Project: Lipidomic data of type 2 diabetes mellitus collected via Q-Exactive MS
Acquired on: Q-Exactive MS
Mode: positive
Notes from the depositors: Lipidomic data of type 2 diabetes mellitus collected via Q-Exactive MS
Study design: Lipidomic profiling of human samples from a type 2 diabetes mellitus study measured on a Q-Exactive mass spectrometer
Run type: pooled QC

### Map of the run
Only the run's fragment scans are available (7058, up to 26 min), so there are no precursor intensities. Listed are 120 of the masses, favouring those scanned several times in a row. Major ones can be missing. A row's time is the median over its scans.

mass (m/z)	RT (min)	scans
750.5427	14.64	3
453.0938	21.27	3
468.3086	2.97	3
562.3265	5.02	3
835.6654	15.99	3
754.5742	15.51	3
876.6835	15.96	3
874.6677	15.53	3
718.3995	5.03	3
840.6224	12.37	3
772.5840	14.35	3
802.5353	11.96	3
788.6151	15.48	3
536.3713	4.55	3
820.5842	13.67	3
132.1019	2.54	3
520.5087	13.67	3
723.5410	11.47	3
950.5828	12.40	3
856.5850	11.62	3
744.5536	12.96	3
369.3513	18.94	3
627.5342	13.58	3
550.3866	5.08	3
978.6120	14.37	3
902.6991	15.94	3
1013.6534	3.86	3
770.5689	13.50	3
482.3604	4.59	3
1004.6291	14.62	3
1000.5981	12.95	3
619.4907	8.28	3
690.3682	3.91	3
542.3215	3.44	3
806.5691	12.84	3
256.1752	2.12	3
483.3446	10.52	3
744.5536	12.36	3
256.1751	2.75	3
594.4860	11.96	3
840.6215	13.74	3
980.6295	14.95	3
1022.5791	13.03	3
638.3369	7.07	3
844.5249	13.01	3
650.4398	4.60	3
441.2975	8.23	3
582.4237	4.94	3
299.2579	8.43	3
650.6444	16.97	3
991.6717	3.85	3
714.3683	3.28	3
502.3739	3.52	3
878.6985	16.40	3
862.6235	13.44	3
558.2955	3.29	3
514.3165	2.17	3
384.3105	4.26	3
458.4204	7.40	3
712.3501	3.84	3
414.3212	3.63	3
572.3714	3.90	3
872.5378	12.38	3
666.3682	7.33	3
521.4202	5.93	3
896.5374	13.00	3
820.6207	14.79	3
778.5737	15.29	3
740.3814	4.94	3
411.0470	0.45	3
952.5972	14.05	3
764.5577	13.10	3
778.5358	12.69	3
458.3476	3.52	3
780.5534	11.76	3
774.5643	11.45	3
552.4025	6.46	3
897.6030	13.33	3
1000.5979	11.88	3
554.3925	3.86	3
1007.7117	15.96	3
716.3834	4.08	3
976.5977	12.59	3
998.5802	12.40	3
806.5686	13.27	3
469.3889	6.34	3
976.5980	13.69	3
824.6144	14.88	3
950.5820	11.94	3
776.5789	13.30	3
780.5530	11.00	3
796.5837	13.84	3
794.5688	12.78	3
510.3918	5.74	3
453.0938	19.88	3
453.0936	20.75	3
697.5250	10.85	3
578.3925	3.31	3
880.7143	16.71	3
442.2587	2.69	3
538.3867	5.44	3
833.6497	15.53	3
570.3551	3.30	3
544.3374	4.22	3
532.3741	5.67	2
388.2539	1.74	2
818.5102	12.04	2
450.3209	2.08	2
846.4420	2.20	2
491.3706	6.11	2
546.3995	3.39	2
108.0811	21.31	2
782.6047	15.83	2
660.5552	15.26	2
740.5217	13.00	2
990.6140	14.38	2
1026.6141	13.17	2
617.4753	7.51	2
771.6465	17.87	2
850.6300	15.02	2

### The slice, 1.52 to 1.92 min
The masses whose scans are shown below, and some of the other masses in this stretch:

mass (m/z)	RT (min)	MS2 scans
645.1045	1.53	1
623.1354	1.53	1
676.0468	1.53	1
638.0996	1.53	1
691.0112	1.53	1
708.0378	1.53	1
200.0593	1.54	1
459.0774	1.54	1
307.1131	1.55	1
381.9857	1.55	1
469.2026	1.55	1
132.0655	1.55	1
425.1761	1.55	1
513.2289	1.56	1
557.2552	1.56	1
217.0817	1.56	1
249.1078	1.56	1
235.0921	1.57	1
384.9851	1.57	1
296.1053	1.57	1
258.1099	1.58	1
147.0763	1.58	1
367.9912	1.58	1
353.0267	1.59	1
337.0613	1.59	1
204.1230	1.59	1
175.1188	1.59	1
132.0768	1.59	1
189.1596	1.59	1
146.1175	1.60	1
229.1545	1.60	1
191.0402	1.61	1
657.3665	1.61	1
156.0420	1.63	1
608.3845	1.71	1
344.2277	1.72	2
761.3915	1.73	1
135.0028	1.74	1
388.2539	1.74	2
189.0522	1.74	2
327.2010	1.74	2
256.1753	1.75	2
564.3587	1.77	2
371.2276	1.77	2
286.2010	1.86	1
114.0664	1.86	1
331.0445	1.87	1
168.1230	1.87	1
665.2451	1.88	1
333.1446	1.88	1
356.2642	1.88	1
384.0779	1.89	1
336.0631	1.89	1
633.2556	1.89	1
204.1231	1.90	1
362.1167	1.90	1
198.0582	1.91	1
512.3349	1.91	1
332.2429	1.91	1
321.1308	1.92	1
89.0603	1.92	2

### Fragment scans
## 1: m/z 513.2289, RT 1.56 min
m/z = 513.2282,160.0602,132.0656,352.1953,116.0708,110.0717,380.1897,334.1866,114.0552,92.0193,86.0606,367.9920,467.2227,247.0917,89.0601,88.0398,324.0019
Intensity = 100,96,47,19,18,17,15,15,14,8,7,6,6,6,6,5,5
Best ion formula, uncertain: C20H37N2O13+. (p = 0.63). Likely class: Carboxylic acids and derivatives.
Peak formulas, by exact mass: 86.0606: C4H8NO+ | 88.0398: C3H6NO2+ | 89.0601: C4H9O2+ | 114.0552: C5H8NO2+ | 116.0708: C5H10NO2+ | 132.0656: C5H10NO3+ | 160.0602: C6H10NO4+ | 334.1866: C15H28NO7+ | 513.2282: C20H37N2O13+ precursor

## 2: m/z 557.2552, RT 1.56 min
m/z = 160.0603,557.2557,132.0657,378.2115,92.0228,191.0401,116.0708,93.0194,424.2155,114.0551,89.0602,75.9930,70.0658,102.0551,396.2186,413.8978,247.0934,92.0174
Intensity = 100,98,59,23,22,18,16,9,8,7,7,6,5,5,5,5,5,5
Ion C22H41N2O14+, likely [M+H]+ of C22H40N2O14; structure open. (p = 0.87). Likely class: Carboxylic acids and derivatives.
Peak formulas, by exact mass: 70.0658: C4H8N+ | 89.0602: C4H9O2+ | 93.0194: C2H5O4+ | 102.0551: C4H8NO2+ | 114.0551: C5H8NO2+ | 116.0708: C5H10NO2+ | 132.0657: C5H10NO3+ | 160.0603: C6H10NO4+ | 247.0934: C9H15N2O6+ | 557.2557: C22H41N2O14+ precursor

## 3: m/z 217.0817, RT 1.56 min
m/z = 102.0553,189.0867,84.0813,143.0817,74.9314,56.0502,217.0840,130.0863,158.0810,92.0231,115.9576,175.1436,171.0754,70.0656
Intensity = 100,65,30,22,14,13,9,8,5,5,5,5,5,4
Composition C8H13N2O5+; not identified further. (p = 0.99).
Peak formulas, by exact mass: 56.0502: C3H6N+ | 70.0656: C4H8N+ | 84.0813: C5H10N+ | 102.0553: C4H8NO2+ | 130.0863: C6H12NO2+ loss of C2HNO3 | 143.0817: C6H11N2O2+ loss of C2H2O3 | 158.0810: C7H12NO3+ loss of CHNO2 | 189.0867: C7H13N2O4+ loss of CO | 217.0840: C8H13N2O5+ precursor
Structure candidates, most likely first: 0.15 Ethylenediaminetriacetic acid, O=C(O)CNCCN(CC(=O)O)CC(=O)O as [M+H-H2O]+ | 0.04 2-[4-(carboxymethyl)-3-oxopiperazin-1-yl]acetic acid, O=C(O)CN1CCN(CC(=O)O)C(=O)C1 as [M+H]+ | 0.81 none of these

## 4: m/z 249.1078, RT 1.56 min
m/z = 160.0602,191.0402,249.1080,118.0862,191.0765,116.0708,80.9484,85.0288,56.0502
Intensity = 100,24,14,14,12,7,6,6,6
Ion C9H17N2O6+, likely [M+H]+ of C9H16N2O6; structure open. (p = 0.96). Likely class: Carboxylic acids and derivatives.
Peak formulas, by exact mass: 56.0502: C3H6N+ | 85.0288: C4H5O2+ | 116.0708: C5H10NO2+ | 118.0862: C5H12NO2+ | 160.0602: C6H10NO4+ loss of C3H7NO2 | 249.1080: C9H17N2O6+ precursor
Structure candidates for C9H16N2O6 [M+H]+, most likely first: 0.12 2-[2-[bis(carboxymethyl)amino]ethyl-methylamino]acetic acid, CN(CCN(CC(=O)O)CC(=O)O)CC(=O)O | 0.04 CC(NCCNC(CC(=O)O)C(=O)O)C(=O)O (in silico) | 0.84 none of these

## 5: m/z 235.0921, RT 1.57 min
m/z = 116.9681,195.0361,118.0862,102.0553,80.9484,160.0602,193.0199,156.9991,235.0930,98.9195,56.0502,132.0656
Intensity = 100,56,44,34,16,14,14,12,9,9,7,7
Best ion formula, uncertain: C8H15N2O6+. Much of the strong signal is not assigned to this ion.

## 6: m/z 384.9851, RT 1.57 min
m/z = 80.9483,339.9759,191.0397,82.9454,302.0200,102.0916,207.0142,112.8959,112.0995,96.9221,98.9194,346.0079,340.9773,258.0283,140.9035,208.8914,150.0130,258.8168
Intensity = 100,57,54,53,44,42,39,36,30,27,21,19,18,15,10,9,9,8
Reads as inorganic or metal-containing ion. (p = 0.80)

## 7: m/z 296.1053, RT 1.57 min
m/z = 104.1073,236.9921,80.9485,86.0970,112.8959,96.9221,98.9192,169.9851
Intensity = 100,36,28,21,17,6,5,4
Fragments with one fitting formula: 104.1073 C5H14NO+, 86.0970 C5H12N+.

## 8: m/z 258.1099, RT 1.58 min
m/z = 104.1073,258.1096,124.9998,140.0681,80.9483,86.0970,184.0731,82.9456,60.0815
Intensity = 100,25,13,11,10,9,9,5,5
C8H21NO6P, seen as [M]+. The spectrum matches Glycero-3-phosphocholine, C[N+](C)(C)CCOP(=O)(O)OCC(O)CO (MSI level 2). Regioisomers cannot be ruled out by MS2. Class: Lipids and lipid-like molecules > Glycerophospholipids.
Peak formulas, by exact mass: 60.0815: C3H10N+ | 86.0970: C5H12N+ | 104.1073: C5H14NO+ | 124.9998: C2H6O4P+ | 184.0731: C5H15NO4P+ loss of C3H6O2 | 258.1096: C8H21NO6P+ precursor

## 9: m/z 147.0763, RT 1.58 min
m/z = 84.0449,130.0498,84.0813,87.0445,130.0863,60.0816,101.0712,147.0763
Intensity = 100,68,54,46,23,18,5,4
Likely Glutamine, NC(=O)CCC(N)C(=O)O (C5H10N2O3, [M+H]+). (p = 0.88). Likely class: Carboxylic acids and derivatives.
Peak formulas, by exact mass: 60.0816: C3H10N+ loss of C2HNO3 | 84.0449: C4H6NO+ loss of CH5NO2 | 87.0445: C4H7O2+ loss of CH4N2O | 101.0712: C4H9N2O+ loss of CH2O2 | 130.0498: C5H8NO3+ loss of NH3 | 147.0763: C5H11N2O3+ precursor
Structure candidates for C5H10N2O3 [M+H]+, most likely first: 0.88 Glutamine, NC(=O)CCC(N)C(=O)O | 0.12 none of these

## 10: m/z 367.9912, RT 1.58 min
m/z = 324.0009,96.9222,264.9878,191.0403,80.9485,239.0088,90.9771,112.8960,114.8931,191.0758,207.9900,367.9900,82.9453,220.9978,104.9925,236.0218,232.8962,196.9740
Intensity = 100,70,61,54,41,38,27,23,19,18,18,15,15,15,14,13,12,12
Probably not a sample metabolite as such: iron adduct ion, FeC9H14NO11+. This scan alone may not settle the call. (p = 0.80)

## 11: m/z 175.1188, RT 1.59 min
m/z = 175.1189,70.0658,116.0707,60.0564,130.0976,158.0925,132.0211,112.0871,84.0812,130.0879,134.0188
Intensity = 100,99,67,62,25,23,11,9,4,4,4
Neutral formula C6H14N4O2 ([M+H]+); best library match Arginine, SMILES NC(N)=NCCCC(N)C(=O)O. Class: Carboxylic acids and derivatives.
Peak formulas, by exact mass: 70.0658: C4H8N+ | 116.0707: C5H10NO2+ (piece *CCCC(N)C(=O)O) | 130.0976: C5H12N3O+ loss of CH3NO | 158.0925: C6H12N3O2+ loss of NH3 | 175.1189: C6H15N4O2+ precursor

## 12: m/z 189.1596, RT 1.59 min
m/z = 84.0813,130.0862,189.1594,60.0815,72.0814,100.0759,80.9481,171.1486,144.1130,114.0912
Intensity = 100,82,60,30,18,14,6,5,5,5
Composition C9H21N2O2+; not identified further. (p = 1.00). Likely class: Carboxylic acids and derivatives.
Peak formulas, by exact mass: 60.0815: C3H10N+ | 72.0814: C4H10N+ | 84.0813: C5H10N+ | 100.0759: C5H10NO+ loss of C4H11NO | 114.0912: C6H12NO+ loss of C3H9NO | 130.0862: C6H12NO2+ loss of C3H9N | 189.1594: C9H21N2O2+ precursor

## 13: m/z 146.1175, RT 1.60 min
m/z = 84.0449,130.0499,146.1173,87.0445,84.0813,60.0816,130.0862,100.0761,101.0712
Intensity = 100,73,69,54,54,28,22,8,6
Composition C7H16NO2+; not identified further. (p = 1.00).
Peak formulas, by exact mass: 60.0816: C3H10N+ loss of C4H6O2 | 84.0449: C4H6NO+ | 84.0813: C5H10N+ loss of C2H6O2 | 87.0445: C4H7O2+ loss of C3H9N | 100.0761: C5H10NO+ loss of C2H6O | 130.0862: C6H12NO2+ loss of CH4 | 146.1173: C7H16NO2+ precursor

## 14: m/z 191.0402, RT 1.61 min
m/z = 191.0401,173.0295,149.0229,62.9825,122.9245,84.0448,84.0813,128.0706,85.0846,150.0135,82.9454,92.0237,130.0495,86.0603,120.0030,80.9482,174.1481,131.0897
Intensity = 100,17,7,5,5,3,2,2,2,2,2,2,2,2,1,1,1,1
Comes out with scan 9, and the two masses fit one molecule, C5H10N2O3, as [M+H]+ there and [M+2Na-H]+ here. From this scan alone: Losses from the precursor: H2O to 173.0295.

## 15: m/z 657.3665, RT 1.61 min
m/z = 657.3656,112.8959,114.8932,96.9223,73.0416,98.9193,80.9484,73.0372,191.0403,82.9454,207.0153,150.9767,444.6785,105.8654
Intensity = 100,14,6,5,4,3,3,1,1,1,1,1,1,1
Best ion formula, uncertain: C28H58NaO15+. This ion alone may not settle the call.

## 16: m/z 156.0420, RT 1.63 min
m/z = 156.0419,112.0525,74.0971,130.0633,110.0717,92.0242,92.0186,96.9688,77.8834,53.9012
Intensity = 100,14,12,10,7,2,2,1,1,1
Best ion formula, uncertain: C8H7NNaO+. This ion alone may not settle the call.

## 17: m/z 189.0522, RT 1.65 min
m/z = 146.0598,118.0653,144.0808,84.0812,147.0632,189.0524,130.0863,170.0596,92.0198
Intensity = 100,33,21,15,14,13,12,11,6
No annotation.

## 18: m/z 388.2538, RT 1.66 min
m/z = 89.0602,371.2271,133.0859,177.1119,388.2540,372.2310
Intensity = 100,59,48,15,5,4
Octaethylene glycol, OCCOCCOCCOCCOCCOCCOCCOCCO; C16H34O9, [M+NH4]+. No standard was run. (p = 0.92). Likely class: Organooxygen compounds.
Peak formulas, by exact mass: 89.0602: C4H9O2+ (piece *CCOCCO) | 133.0859: C6H13O3+ (piece *CCOCCOCCO) | 177.1119: C8H17O4+ (piece *CCOCCOCCOCCO) | 388.2540: C16H38NO9+ precursor
Structure candidates for C16H34O9 [M+NH4]+, most likely first: 0.92 Octaethylene glycol, OCCOCCOCCOCCOCCOCCOCCOCCO | 0.08 none of these

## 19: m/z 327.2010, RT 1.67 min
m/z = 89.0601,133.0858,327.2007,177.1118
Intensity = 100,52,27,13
Composition C14H31O8+; not identified further. (p = 1.00). Likely class: Organooxygen compounds.
Peak formulas, by exact mass: 89.0601: C4H9O2+ | 133.0858: C6H13O3+ | 177.1118: C8H17O4+ | 327.2007: C14H31O8+ precursor

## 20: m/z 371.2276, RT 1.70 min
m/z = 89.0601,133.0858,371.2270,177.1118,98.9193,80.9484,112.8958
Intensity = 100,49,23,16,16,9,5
Appears at about the same time as scan 18, and the two masses fit one molecule, C16H34O9, as [M+NH4]+ there and [M+H]+ here. Likely Octaethylene glycol, OCCOCCOCCOCCOCCOCCOCCOCCO (C16H34O9, [M+H]+). (p = 0.89). Likely class: Organooxygen compounds.
Peak formulas, by exact mass: 89.0601: C4H9O2+ (piece *CCOCCO) | 133.0858: C6H13O3+ (piece *CCOCCOCCO) | 177.1118: C8H17O4+ (piece *CCOCCOCCOCCO) | 371.2270: C16H35O9+ precursor
Structure candidates for C16H34O9 [M+H]+, most likely first: 0.89 Octaethylene glycol, OCCOCCOCCOCCOCCOCCOCCOCCO | 0.11 none of these

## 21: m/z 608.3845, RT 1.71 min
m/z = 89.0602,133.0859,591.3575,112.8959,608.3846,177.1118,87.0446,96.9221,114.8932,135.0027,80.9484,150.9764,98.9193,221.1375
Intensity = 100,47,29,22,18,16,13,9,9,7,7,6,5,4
[M+NH4]+ of C26H54O14; best candidate, uncertain: HO-PEG13-OH, OCCOCCOCCOCCOCCOCCOCCOCCOCCOCCOCCOCCOCCO. This scan alone may not settle the call. (p = 0.70).
Peak formulas, by exact mass: 87.0446: C4H7O2+ | 89.0602: C4H9O2+ | 133.0859: C6H13O3+ | 177.1118: C8H17O4+ | 608.3846: C26H58NO14+ precursor
Structure candidates for C26H54O14 [M+NH4]+, most likely first: 0.70 HO-PEG13-OH, OCCOCCOCCOCCOCCOCCOCCOCCOCCOCCOCCOCCOCCO | 0.30 none of these

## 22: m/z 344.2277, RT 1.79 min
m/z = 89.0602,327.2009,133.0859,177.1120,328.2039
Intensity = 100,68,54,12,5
heptaethylene glycol, OCCOCCOCCOCCOCCOCCOCCO; C14H30O8, [M+NH4]+. No standard was run. (p = 0.96). Likely class: Organooxygen compounds.
Peak formulas, by exact mass: 89.0602: C4H9O2+ (piece *CCOCCO) | 133.0859: C6H13O3+ (piece *CCOCCOCCO) | 177.1120: C8H17O4+ (piece *CCOCCOCCOCCO)
Structure candidates for C14H30O8 [M+NH4]+, most likely first: 0.96 heptaethylene glycol, OCCOCCOCCOCCOCCOCCOCCO | 0.04 none of these

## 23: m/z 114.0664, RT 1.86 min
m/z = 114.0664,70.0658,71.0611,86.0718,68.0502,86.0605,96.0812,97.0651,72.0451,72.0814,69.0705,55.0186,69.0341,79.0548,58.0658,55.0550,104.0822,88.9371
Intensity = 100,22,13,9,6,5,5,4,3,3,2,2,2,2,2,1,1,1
Composition C4H8N3O+; not identified further.

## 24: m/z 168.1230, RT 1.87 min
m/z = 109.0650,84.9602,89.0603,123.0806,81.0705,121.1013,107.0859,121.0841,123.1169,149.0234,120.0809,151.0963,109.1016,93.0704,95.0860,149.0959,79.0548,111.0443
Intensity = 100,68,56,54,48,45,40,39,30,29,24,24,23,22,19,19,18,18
Best ion formula, uncertain: C6H18NO4+. This ion alone may not settle the call. Much of the strong signal is not assigned to this ion.

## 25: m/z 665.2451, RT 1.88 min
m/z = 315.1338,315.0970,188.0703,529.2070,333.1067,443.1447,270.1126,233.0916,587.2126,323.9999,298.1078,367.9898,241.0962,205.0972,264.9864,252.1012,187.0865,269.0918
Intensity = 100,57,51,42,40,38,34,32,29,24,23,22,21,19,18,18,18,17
Unknown.

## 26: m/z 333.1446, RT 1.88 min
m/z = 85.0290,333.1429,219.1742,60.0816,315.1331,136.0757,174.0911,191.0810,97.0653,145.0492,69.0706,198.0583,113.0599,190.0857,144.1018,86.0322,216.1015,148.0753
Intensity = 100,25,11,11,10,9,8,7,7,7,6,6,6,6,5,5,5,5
Ion C17H21N2O5+, likely [M+H]+ of C17H20N2O5; structure open. This scan alone may not settle the call. (p = 0.84).
Peak formulas, by exact mass: 60.0816: C3H10N+ | 69.0706: C5H9+ | 85.0290: C4H5O2+ | 97.0653: C6H9O+ | 113.0599: C6H9O2+ | 136.0757: C8H10NO+ | 144.1018: C7H14NO2+ | 145.0492: C6H9O4+ | 148.0753: C9H10NO+ | 174.0911: C11H12NO+ | 333.1429: C17H21N2O5+ precursor

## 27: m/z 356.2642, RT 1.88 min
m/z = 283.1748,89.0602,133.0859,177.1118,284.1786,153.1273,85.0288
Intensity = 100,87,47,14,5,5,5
Composition C16H38NO7+; not identified further. (p = 1.00). Likely class: Organooxygen compounds.
Peak formulas, by exact mass: 85.0288: C4H5O2+ | 89.0602: C4H9O2+ | 133.0859: C6H13O3+ | 153.1273: C10H17O+ | 177.1118: C8H17O4+

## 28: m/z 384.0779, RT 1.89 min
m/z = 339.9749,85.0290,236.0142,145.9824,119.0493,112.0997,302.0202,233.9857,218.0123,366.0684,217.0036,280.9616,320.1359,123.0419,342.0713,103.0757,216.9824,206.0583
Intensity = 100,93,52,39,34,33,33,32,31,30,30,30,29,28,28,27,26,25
Losses from the precursor: H2O to 366.0684. Fragments with one fitting formula: 103.0757 C5H11O2+, 85.0290 C4H5O2+.

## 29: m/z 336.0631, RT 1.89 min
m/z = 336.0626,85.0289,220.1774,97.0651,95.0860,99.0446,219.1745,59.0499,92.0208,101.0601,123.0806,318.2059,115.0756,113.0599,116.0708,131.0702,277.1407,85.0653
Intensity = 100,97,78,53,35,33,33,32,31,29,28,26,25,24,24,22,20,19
Fragments with one fitting formula: 131.0702 C6H11O3+, 123.0806 C8H11O+, 116.0708 C5H10NO2+, 115.0756 C6H11O2+, 113.0599 C6H9O2+, 101.0601 C5H9O2+, 99.0446 C5H7O2+, 97.0651 C6H9O+, 95.0860 C7H11+, 85.0653 C5H9O+, 85.0289 C4H5O2+.

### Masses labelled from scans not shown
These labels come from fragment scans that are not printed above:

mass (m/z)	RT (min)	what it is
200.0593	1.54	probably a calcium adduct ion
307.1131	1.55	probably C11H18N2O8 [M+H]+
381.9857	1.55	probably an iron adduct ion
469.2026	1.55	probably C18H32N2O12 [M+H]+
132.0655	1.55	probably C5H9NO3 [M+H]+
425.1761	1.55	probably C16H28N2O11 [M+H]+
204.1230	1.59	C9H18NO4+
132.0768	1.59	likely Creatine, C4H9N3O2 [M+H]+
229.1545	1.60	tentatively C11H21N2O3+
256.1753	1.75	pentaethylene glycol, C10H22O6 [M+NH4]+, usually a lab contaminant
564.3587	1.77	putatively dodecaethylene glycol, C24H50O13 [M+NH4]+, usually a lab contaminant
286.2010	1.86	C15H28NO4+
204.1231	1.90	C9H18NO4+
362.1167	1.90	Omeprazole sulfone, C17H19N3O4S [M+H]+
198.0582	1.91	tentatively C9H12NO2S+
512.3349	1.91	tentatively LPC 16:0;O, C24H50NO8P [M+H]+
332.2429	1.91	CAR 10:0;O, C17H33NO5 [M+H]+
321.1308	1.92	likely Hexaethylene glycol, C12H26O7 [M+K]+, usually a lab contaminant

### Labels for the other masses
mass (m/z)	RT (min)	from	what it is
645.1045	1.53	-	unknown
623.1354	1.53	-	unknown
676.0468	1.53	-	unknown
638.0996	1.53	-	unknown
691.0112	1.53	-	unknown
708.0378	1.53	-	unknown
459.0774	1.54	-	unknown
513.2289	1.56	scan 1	tentatively C20H37N2O13+
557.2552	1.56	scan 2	probably C22H40N2O14 [M+H]+
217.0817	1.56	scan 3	C8H13N2O5+
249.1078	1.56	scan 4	probably C9H16N2O6 [M+H]+
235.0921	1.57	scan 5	tentatively C8H15N2O6+ (the spectrum may be mixed)
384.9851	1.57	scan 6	probably an inorganic or metal-containing ion
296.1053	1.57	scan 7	unknown
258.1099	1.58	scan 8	putatively Glycero-3-phosphocholine, C8H21NO6P [M]+
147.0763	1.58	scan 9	likely Glutamine, C5H10N2O3 [M+H]+
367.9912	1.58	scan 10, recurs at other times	probably an iron adduct ion (perhaps background, or a peak's tail)
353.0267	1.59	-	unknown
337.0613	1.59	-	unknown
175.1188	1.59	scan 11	putatively Arginine, C6H14N4O2 [M+H]+
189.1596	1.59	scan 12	C9H21N2O2+
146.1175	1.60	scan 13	C7H16NO2+
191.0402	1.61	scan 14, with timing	probably [M+2Na-H]+ of the molecule that gives 147.0763 (likely Glutamine)
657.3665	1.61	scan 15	tentatively C28H58NaO15+
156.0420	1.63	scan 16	tentatively C8H7NNaO+
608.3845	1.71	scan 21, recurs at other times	tentatively HO-PEG13-OH, C26H54O14 [M+NH4]+, usually a lab contaminant (perhaps background, or a peak's tail)
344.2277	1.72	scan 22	heptaethylene glycol, C14H30O8 [M+NH4]+, usually a lab contaminant
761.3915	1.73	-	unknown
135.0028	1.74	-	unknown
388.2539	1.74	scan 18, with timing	probably [M+NH4]+ of the molecule that gives 371.2276 (likely Octaethylene glycol), usually a lab contaminant
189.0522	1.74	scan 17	unknown
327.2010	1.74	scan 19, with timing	probably [M+H]+ of the molecule that gives 344.2277 (heptaethylene glycol), usually a lab contaminant
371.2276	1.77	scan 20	likely Octaethylene glycol, C16H34O9 [M+H]+, usually a lab contaminant
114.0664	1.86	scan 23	probably C4H8N3O+
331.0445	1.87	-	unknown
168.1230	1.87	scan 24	tentatively C6H18NO4+ (the spectrum may be mixed)
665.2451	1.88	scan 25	unknown
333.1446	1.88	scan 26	probably C17H20N2O5 [M+H]+
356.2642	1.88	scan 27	C16H38NO7+
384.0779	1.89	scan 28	unknown
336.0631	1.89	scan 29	unknown
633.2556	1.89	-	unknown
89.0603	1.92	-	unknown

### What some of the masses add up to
- At 1.58 min, 2 masses probably come from one molecule, likely Glutamine (C5H10N2O3): 147.0763 [M+H]+ and 191.0402 [M+2Na-H]+.
- At 1.72 min, 2 masses probably come from one molecule, heptaethylene glycol (C14H30O8), usually a lab contaminant: 344.2277 [M+NH4]+ and 327.2010 [M+H]+.
- At 1.77 min, 2 masses probably come from one molecule, likely Octaethylene glycol (C16H34O9), usually a lab contaminant: 371.2276 [M+H]+ and 388.2539 [M+NH4]+.